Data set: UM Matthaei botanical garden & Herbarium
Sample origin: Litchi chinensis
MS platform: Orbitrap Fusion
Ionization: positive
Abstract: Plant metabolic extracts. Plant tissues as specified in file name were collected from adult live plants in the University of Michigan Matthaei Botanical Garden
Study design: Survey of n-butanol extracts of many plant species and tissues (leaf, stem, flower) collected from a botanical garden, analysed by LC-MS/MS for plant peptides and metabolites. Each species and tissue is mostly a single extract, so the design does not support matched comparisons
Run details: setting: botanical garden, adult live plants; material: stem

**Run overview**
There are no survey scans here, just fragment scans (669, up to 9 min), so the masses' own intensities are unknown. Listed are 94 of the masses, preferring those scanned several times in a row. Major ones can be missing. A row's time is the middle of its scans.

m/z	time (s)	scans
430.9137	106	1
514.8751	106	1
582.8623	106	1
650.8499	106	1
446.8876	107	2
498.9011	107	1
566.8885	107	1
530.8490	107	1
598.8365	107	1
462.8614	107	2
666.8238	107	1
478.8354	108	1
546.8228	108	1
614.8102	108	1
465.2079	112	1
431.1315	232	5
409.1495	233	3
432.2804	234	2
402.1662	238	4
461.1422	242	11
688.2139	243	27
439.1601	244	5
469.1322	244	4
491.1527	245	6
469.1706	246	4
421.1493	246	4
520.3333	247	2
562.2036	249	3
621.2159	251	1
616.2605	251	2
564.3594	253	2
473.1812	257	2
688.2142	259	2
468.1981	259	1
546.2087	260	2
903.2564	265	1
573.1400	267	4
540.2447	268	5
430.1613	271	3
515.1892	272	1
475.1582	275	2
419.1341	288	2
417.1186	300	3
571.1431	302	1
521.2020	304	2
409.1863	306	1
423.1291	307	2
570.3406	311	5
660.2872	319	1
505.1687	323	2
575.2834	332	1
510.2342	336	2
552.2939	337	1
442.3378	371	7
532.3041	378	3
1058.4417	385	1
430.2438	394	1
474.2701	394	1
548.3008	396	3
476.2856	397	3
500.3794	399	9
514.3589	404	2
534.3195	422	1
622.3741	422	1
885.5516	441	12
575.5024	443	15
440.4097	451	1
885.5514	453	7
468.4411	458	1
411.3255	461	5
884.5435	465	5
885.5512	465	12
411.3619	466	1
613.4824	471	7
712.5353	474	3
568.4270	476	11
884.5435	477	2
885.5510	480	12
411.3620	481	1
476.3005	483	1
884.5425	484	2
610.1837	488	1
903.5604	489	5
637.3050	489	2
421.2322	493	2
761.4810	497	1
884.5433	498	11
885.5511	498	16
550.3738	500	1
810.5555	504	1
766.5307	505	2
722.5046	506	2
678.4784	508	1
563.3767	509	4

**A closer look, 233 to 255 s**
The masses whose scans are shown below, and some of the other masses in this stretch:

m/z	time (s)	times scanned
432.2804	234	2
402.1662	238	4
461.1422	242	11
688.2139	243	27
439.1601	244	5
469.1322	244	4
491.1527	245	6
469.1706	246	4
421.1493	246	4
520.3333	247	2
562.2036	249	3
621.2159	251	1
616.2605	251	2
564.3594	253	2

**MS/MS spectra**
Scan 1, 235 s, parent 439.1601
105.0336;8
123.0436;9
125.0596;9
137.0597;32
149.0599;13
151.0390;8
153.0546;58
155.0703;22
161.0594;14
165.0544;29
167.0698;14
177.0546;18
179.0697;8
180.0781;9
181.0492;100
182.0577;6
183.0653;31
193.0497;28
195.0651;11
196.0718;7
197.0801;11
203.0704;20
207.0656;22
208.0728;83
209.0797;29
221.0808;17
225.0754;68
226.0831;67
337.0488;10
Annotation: Ion C21H27O10+, likely [M+H]+ of C21H26O10; structure open. Confidence 0.82.
Annotated peaks: 105.0336 = C7H5O+; 123.0436 = C7H7O2+; 125.0596 = C7H9O2+; 137.0597 = C8H9O2+; 149.0599 = C9H9O2+; 151.0390 = C8H7O3+; 153.0546 = C8H9O3+; 155.0703 = C8H11O3+; 161.0594 = C10H9O2+; 165.0544 = C9H9O3+; 167.0698 = C9H11O3+; 177.0546 = C10H9O3+; 179.0697 = C10H11O3+; 181.0492 = C9H9O4+; 183.0653 = C9H11O4+; 193.0497 = C10H9O4+; 195.0651 = C10H11O4+; 197.0801 = C10H13O4+; 203.0704 = C12H11O3+; 207.0656 = C11H11O4+; 208.0728 = C11H12O4+•; 221.0808 = C12H13O4+; 225.0754 = C11H13O5+; 226.0831 = C11H14O5+•

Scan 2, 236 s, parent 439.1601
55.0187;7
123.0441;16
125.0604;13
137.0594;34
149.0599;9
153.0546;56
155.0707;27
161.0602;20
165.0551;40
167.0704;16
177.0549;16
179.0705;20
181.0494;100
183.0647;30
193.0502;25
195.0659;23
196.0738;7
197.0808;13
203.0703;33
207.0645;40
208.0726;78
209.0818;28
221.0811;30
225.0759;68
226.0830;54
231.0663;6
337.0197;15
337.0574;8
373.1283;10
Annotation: Ion C21H27O10+, likely [M+H]+ of C21H26O10; structure open. Confidence 0.82.
Annotated peaks: 55.0187 = C3H3O+; 123.0441 = C7H7O2+; 125.0604 = C7H9O2+; 137.0594 = C8H9O2+; 149.0599 = C9H9O2+; 153.0546 = C8H9O3+; 155.0707 = C8H11O3+; 161.0602 = C10H9O2+; 165.0551 = C9H9O3+; 167.0704 = C9H11O3+; 177.0549 = C10H9O3+; 179.0705 = C10H11O3+; 181.0494 = C9H9O4+; 183.0647 = C9H11O4+; 193.0502 = C10H9O4+; 195.0659 = C10H11O4+; 197.0808 = C10H13O4+; 203.0703 = C12H11O3+; 207.0645 = C11H11O4+; 208.0726 = C11H12O4+•; 209.0818 = C11H13O4+; 221.0811 = C12H13O4+; 225.0759 = C11H13O5+; 226.0830 = C11H14O5+•; 231.0663 = C13H11O4+; 337.0574 = C15H13O9+; 373.1283 = C20H21O7+

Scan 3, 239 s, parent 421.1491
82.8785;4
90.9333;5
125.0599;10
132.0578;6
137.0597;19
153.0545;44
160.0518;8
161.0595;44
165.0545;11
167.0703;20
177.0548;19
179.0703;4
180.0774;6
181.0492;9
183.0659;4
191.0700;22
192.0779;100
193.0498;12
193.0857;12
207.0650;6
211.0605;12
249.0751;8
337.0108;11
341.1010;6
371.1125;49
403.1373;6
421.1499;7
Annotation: Ion C21H25O9+, likely [M+H]+ of C21H24O9; structure open. Confidence 0.82.
Annotated peaks: 125.0599 = C7H9O2+; 137.0597 = C8H9O2+; 153.0545 = C8H9O3+; 161.0595 = C10H9O2+; 165.0545 = C9H9O3+; 167.0703 = C9H11O3+; 177.0548 = C10H9O3+; 179.0703 = C10H11O3+; 181.0492 = C9H9O4+; 183.0659 = C9H11O4+; 191.0700 = C11H11O3+; 192.0779 = C11H12O3+•; 193.0498 = C10H9O4+; 193.0857 = C11H13O3+; 207.0650 = C11H11O4+; 211.0605 = C10H11O5+; 249.0751 = C13H13O5+; 341.1010 = C19H17O6+; 371.1125 = C20H19O7+; 403.1373 = C21H23O8+ (loss of H2O); 421.1499 = precursor

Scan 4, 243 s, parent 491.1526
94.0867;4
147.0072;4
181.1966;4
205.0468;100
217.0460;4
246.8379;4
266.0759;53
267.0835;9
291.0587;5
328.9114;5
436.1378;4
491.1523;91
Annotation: Ion C22H28NaO11+, likely [M+Na]+ of C22H28O11; structure open. Confidence 0.97.
Annotated peaks: 205.0468 = C9H10NaO4+; 266.0759 = C11H15NaO6+•; 267.0835 = C11H16NaO6+; 491.1523 = precursor
Chance of each structure for C22H28O11 [M+Na]+: 19% COc1cc(C(=O)C(CO)Oc2c(OC)cc(C(O)C(O)CO)cc2OC)cc(OC)c1O (in silico); 81% none of these

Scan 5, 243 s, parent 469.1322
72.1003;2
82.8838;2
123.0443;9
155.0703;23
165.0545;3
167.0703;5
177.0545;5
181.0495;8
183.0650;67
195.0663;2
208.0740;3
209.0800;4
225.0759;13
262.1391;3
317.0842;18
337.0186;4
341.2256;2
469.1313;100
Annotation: Ion C19H26NaO12+, likely [M+Na]+ of C19H26O12; structure open. Confidence 0.97.
Annotated peaks: 123.0443 = C7H7O2+; 155.0703 = C8H11O3+; 167.0703 = C9H11O3+; 177.0545 = C10H9O3+; 181.0495 = C9H9O4+; 183.0650 = C9H11O4+; 209.0800 = C11H13O4+; 225.0759 = C11H13O5+; 317.0842 = C11H18NaO9+; 337.0186 = C12H10NaO10+; 469.1313 = precursor

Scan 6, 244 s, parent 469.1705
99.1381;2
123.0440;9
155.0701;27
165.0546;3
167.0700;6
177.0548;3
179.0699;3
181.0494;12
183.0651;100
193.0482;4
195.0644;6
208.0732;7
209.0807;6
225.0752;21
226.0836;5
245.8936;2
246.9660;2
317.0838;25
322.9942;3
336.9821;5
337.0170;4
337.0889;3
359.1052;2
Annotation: Appears at about the same time as scan 4, and the two masses fit one molecule, C22H28O11, as [M+Na]+ there and [M+H]+ here. So this ion is probably C22H29O11+.
Annotated peaks: 123.0440 = C7H7O2+; 155.0701 = C8H11O3+; 167.0700 = C9H11O3+; 181.0494 = C9H9O4+; 183.0651 = C9H11O4+; 195.0644 = C10H11O4+; 209.0807 = C11H13O4+; 225.0752 = C11H13O5+
Chance of each structure for C22H28O11 [M+H]+: 13% COc1cc(C(=O)C(CO)Oc2c(OC)cc(C(O)C(O)CO)cc2OC)cc(OC)c1O (in silico); 87% none of these

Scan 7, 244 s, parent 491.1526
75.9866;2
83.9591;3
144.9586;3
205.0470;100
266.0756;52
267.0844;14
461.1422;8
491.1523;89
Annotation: Ion C22H28NaO11+, likely [M+Na]+ of C22H28O11; structure open. Confidence 0.98.
Annotated peaks: 205.0470 = C9H10NaO4+; 266.0756 = C11H15NaO6+•; 267.0844 = C11H16NaO6+; 461.1422 = C21H26NaO10+ (loss of CH2O); 491.1523 = precursor
Chance of each structure for C22H28O11 [M+Na]+: 19% COc1cc(C(=O)C(CO)Oc2c(OC)cc(C(O)C(O)CO)cc2OC)cc(OC)c1O (in silico); 81% none of these

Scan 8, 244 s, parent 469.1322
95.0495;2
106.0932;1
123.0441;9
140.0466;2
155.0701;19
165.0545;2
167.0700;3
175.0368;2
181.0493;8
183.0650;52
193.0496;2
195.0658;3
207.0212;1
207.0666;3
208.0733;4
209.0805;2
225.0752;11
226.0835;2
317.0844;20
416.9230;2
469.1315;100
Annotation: Ion C19H26NaO12+, likely [M+Na]+ of C19H26O12; structure open. Confidence 0.97.
Annotated peaks: 123.0441 = C7H7O2+; 155.0701 = C8H11O3+; 167.0700 = C9H11O3+; 181.0493 = C9H9O4+; 183.0650 = C9H11O4+; 193.0496 = C10H9O4+; 195.0658 = C10H11O4+; 209.0805 = C11H13O4+; 225.0752 = C11H13O5+; 317.0844 = C11H18NaO9+; 469.1315 = precursor

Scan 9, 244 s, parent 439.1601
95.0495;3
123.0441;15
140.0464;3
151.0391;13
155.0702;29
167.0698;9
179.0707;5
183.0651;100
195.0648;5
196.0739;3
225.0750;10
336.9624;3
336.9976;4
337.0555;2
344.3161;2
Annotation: Ion C21H27O10+, likely [M+H]+ of C21H26O10; structure open. Confidence 0.98.
Annotated peaks: 123.0441 = C7H7O2+; 151.0391 = C8H7O3+; 155.0702 = C8H11O3+; 167.0698 = C9H11O3+; 179.0707 = C10H11O3+; 183.0651 = C9H11O4+; 195.0648 = C10H11O4+; 225.0750 = C11H13O5+
Chance of each structure for C21H26O10 [M+H]+: 19% COc1cc(C(O)C(CO)Oc2c(OC)cc(C(=O)CO)cc2OC)cc(OC)c1O (in silico); 81% none of these

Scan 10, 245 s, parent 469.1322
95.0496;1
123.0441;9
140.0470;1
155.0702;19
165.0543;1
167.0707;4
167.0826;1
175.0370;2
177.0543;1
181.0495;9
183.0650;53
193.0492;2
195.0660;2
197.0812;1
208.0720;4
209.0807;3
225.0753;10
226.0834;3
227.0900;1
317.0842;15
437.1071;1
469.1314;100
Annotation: Ion C19H26NaO12+, likely [M+Na]+ of C19H26O12; structure open. Confidence 0.97.
Annotated peaks: 123.0441 = C7H7O2+; 155.0702 = C8H11O3+; 167.0707 = C9H11O3+; 181.0495 = C9H9O4+; 183.0650 = C9H11O4+; 209.0807 = C11H13O4+; 225.0753 = C11H13O5+; 317.0842 = C11H18NaO9+; 469.1314 = precursor

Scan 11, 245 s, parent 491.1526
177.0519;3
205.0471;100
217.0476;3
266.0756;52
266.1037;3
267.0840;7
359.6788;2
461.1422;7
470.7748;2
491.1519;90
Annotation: Ion C22H28NaO11+, likely [M+Na]+ of C22H28O11; structure open. Confidence 0.98.
Annotated peaks: 205.0471 = C9H10NaO4+; 266.0756 = C11H15NaO6+•; 267.0840 = C11H16NaO6+; 461.1422 = C21H26NaO10+ (loss of CH2O); 491.1519 = precursor
Chance of each structure for C22H28O11 [M+Na]+: 19% COc1cc(C(=O)C(CO)Oc2c(OC)cc(C(O)C(O)CO)cc2OC)cc(OC)c1O (in silico); 81% none of these

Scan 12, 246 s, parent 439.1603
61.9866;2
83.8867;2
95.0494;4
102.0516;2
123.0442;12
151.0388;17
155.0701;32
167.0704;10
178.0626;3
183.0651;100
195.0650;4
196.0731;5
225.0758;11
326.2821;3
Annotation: Ion C21H27O10+, likely [M+H]+ of C21H26O10; structure open. Confidence 0.98.
Annotated peaks: 123.0442 = C7H7O2+; 151.0388 = C8H7O3+; 155.0701 = C8H11O3+; 167.0704 = C9H11O3+; 183.0651 = C9H11O4+; 225.0758 = C11H13O5+
Chance of each structure for C21H26O10 [M+H]+: 19% COc1cc(C(O)C(CO)Oc2c(OC)cc(C(=O)CO)cc2OC)cc(OC)c1O (in silico); 81% none of these

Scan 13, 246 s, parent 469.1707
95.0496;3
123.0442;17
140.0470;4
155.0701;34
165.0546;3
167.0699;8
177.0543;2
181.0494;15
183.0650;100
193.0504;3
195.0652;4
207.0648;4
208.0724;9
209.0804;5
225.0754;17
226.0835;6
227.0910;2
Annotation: Elutes with scan 4, and together they fit one molecule, C22H28O11, as [M+Na]+ there and [M+H]+ here. That would make the ion C22H29O11+.
Annotated peaks: 123.0442 = C7H7O2+; 155.0701 = C8H11O3+; 167.0699 = C9H11O3+; 181.0494 = C9H9O4+; 183.0650 = C9H11O4+; 195.0652 = C10H11O4+; 207.0648 = C11H11O4+; 209.0804 = C11H13O4+; 225.0754 = C11H13O5+

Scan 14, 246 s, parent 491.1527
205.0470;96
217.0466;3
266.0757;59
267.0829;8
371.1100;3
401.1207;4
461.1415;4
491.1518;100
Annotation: Ion C22H28NaO11+, likely [M+Na]+ of C22H28O11; structure open. Confidence 0.98.
Annotated peaks: 205.0470 = C9H10NaO4+; 266.0757 = C11H15NaO6+•; 267.0829 = C11H16NaO6+; 491.1518 = precursor
Chance of each structure for C22H28O11 [M+Na]+: 19% COc1cc(C(=O)C(CO)Oc2c(OC)cc(C(O)C(O)CO)cc2OC)cc(OC)c1O (in silico); 81% none of these

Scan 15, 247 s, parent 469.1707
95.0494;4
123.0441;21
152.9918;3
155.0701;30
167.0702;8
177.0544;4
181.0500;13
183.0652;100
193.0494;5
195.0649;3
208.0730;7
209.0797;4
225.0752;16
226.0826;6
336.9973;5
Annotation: Appears at about the same time as scan 4, and together they fit one molecule, C22H28O11, as [M+Na]+ there and [M+H]+ here. That would make the ion C22H29O11+.
Annotated peaks: 123.0441 = C7H7O2+; 155.0701 = C8H11O3+; 167.0702 = C9H11O3+; 181.0500 = C9H9O4+; 183.0652 = C9H11O4+; 193.0494 = C10H9O4+; 225.0752 = C11H13O5+
Chance of each structure for C22H28O11 [M+H]+: 13% COc1cc(C(=O)C(CO)Oc2c(OC)cc(C(O)C(O)CO)cc2OC)cc(OC)c1O (in silico); 87% none of these

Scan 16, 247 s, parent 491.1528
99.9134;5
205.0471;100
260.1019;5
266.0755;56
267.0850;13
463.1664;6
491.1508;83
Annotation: Ion C22H28NaO11+, likely [M+Na]+ of C22H28O11; structure open. Confidence 0.97.
Annotated peaks: 205.0471 = C9H10NaO4+; 266.0755 = C11H15NaO6+•; 267.0850 = C11H16NaO6+; 491.1508 = precursor
Chance of each structure for C22H28O11 [M+Na]+: 19% COc1cc(C(=O)C(CO)Oc2c(OC)cc(C(O)C(O)CO)cc2OC)cc(OC)c1O (in silico); 81% none of these

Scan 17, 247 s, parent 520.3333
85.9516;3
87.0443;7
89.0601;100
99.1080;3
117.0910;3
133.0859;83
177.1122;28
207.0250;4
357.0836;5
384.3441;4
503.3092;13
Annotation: C22H46O12, seen as [M+NH4]+. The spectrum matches undecaethylene glycol, OCCOCCOCCOCCOCCOCCOCCOCCOCCOCCOCCO (MSI level 2). (Organooxygen compounds).
Annotated peaks: 87.0443 = C4H7O2+; 89.0601 = C4H9O2+ from *CCOCCO; 133.0859 = C6H13O3+ from *CCOCCOCCO; 177.1122 = C8H17O4+ from *CCOCCOCCOCCO; 503.3092 = C22H47O12+ (loss of NH3)

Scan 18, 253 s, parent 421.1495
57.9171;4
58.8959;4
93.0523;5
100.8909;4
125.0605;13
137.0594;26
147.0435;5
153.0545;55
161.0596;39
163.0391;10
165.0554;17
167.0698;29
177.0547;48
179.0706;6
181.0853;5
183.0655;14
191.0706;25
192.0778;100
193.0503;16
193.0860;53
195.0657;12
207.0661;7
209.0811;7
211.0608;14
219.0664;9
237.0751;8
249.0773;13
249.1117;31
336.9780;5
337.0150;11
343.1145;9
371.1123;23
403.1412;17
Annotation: Ion C21H25O9+, likely [M+H]+ of C21H24O9; structure open. Confidence 0.82.
Annotated peaks: 125.0605 = C7H9O2+; 137.0594 = C8H9O2+; 147.0435 = C9H7O2+; 153.0545 = C8H9O3+; 161.0596 = C10H9O2+; 163.0391 = C9H7O3+; 165.0554 = C9H9O3+; 167.0698 = C9H11O3+; 177.0547 = C10H9O3+; 179.0706 = C10H11O3+; 181.0853 = C10H13O3+; 183.0655 = C9H11O4+; 191.0706 = C11H11O3+; 192.0778 = C11H12O3+•; 193.0503 = C10H9O4+; 193.0860 = C11H13O3+; 195.0657 = C10H11O4+; 207.0661 = C11H11O4+; 209.0811 = C11H13O4+; 211.0608 = C10H11O5+; 219.0664 = C12H11O4+; 237.0751 = C12H13O5+; 249.0773 = C13H13O5+; 249.1117 = C14H17O4+; 371.1123 = C20H19O7+; 403.1412 = C21H23O8+ (loss of H2O)

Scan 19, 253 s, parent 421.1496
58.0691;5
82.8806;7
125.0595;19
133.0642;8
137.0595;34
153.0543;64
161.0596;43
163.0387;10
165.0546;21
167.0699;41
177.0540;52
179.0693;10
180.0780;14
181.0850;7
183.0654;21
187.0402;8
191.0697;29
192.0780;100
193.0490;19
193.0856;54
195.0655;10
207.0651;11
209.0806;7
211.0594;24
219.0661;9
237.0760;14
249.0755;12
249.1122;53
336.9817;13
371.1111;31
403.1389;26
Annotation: Ion C21H25O9+, likely [M+H]+ of C21H24O9; structure open. Confidence 0.82.
Annotated peaks: 125.0595 = C7H9O2+; 133.0642 = C9H9O+; 137.0595 = C8H9O2+; 153.0543 = C8H9O3+; 161.0596 = C10H9O2+; 163.0387 = C9H7O3+; 165.0546 = C9H9O3+; 167.0699 = C9H11O3+; 177.0540 = C10H9O3+; 180.0780 = C10H12O3+•; 183.0654 = C9H11O4+; 191.0697 = C11H11O3+; 192.0780 = C11H12O3+•; 193.0490 = C10H9O4+; 193.0856 = C11H13O3+; 195.0655 = C10H11O4+; 207.0651 = C11H11O4+; 209.0806 = C11H13O4+; 211.0594 = C10H11O5+; 219.0661 = C12H11O4+; 237.0760 = C12H13O5+; 249.0755 = C13H13O5+; 249.1122 = C14H17O4+; 371.1111 = C20H19O7+; 403.1389 = C21H23O8+ (loss of H2O)

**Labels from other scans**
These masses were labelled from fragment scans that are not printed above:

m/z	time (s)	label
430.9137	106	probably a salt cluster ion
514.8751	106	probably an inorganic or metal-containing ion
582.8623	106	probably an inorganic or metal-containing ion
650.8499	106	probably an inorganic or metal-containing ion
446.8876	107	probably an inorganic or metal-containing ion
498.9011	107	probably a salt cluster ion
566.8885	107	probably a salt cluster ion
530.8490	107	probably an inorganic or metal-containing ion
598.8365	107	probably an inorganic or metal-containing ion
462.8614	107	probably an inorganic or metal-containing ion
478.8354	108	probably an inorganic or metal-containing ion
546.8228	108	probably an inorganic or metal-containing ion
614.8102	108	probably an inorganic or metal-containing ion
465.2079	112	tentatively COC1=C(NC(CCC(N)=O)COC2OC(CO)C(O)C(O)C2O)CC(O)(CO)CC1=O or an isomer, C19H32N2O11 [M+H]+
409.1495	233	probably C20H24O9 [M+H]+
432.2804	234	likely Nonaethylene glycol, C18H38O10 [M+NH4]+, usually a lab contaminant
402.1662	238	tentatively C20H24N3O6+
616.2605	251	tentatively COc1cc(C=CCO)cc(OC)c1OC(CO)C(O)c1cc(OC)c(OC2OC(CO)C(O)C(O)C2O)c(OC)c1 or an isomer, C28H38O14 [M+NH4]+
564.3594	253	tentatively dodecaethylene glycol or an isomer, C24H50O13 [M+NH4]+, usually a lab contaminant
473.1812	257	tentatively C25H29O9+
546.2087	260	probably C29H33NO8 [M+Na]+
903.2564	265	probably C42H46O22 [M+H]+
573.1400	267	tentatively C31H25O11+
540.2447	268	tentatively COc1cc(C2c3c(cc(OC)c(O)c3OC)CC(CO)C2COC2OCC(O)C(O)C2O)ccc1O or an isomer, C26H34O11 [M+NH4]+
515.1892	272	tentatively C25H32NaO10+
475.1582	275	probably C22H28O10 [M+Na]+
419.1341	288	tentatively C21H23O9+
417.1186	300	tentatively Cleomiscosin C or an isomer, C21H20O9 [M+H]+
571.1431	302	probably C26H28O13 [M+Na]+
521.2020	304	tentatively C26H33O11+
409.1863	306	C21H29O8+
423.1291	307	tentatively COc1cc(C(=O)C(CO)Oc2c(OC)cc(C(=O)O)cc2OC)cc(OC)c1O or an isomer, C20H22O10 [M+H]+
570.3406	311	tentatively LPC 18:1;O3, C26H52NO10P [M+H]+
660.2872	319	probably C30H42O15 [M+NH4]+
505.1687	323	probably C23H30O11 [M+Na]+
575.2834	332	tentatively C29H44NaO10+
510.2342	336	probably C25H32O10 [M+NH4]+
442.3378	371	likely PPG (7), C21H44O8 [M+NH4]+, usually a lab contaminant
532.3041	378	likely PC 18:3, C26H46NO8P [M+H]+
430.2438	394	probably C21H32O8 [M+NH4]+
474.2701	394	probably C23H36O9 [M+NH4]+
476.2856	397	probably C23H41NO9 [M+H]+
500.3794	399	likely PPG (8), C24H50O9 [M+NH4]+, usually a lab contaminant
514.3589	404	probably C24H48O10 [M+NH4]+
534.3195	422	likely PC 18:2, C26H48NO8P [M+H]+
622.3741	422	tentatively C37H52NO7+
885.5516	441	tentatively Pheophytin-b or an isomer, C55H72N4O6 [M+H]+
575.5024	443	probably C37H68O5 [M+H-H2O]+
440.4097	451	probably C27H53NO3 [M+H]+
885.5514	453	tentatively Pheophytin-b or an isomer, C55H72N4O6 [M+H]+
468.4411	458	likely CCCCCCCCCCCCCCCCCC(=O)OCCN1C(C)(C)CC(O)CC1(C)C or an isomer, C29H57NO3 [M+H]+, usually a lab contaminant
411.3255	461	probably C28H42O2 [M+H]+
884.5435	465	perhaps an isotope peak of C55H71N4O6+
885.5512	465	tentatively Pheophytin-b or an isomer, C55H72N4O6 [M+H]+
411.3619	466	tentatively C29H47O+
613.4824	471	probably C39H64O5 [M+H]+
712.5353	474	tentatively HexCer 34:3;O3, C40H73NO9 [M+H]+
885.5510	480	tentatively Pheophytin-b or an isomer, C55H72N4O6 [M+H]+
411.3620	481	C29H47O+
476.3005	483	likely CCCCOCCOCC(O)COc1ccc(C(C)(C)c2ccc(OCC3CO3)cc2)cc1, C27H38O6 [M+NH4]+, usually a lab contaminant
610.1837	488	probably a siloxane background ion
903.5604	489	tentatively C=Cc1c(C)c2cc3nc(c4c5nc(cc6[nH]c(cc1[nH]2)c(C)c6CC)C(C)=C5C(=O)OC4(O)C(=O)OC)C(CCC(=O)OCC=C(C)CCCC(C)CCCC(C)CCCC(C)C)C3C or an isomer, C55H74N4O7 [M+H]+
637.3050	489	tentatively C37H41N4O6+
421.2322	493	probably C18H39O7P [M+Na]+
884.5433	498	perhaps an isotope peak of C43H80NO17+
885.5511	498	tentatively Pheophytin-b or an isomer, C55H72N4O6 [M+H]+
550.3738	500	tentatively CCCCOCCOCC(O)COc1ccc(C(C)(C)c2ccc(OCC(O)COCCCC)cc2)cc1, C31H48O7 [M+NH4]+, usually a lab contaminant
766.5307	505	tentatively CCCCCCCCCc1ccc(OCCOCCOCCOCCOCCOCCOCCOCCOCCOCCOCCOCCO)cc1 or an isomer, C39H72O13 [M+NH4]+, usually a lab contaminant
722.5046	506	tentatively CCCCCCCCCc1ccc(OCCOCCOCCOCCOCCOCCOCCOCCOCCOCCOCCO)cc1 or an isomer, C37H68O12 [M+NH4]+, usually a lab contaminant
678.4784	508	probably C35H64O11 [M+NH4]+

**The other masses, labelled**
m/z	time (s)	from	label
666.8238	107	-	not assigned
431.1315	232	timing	probably [M+Na]+ of the molecule that gives 409.1495 (C20H24O9)
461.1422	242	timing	probably [M+Na]+ of the molecule that gives 439.1601 (C21H26O10)
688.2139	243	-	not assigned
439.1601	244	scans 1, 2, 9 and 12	probably C21H26O10 [M+H]+
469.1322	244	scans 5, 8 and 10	probably C19H26O12 [M+Na]+
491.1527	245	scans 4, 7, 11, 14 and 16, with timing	probably [M+Na]+ of the molecule that gives 469.1706 (C22H28O11)
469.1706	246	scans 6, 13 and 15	probably C22H28O11 [M+H]+
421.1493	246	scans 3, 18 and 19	probably C21H24O9 [M+H]+
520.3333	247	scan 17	putatively undecaethylene glycol, C22H46O12 [M+NH4]+, usually a lab contaminant
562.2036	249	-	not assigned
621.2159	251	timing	probably [M+Na]+ of the molecule that gives 616.2605 (C28H38O14)
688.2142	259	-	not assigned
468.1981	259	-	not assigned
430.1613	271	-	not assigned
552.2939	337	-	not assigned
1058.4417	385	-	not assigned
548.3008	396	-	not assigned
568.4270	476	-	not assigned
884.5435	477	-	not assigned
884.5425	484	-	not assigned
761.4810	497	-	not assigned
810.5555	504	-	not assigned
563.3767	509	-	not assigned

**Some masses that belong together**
- At 233 s, 2 masses probably come from one molecule, C20H24O9: 409.1495 [M+H]+ and 431.1315 [M+Na]+.
- At 244 s, 2 masses probably come from one molecule, C21H26O10: 439.1601 [M+H]+ and 461.1422 [M+Na]+.
- At 246 s, 2 masses probably come from one molecule, C22H28O11: 469.1706 [M+H]+ and 491.1527 [M+Na]+.
- At 251 s, 2 masses probably come from one molecule, tentatively COc1cc(C=CCO)cc(OC)c1OC(CO)C(O)c1cc(OC)c(OC2OC(CO)C(O)C(O)C2O)c(OC)c1 or an isomer (C28H38O14): 616.2605 [M+NH4]+ and 621.2159 [M+Na]+.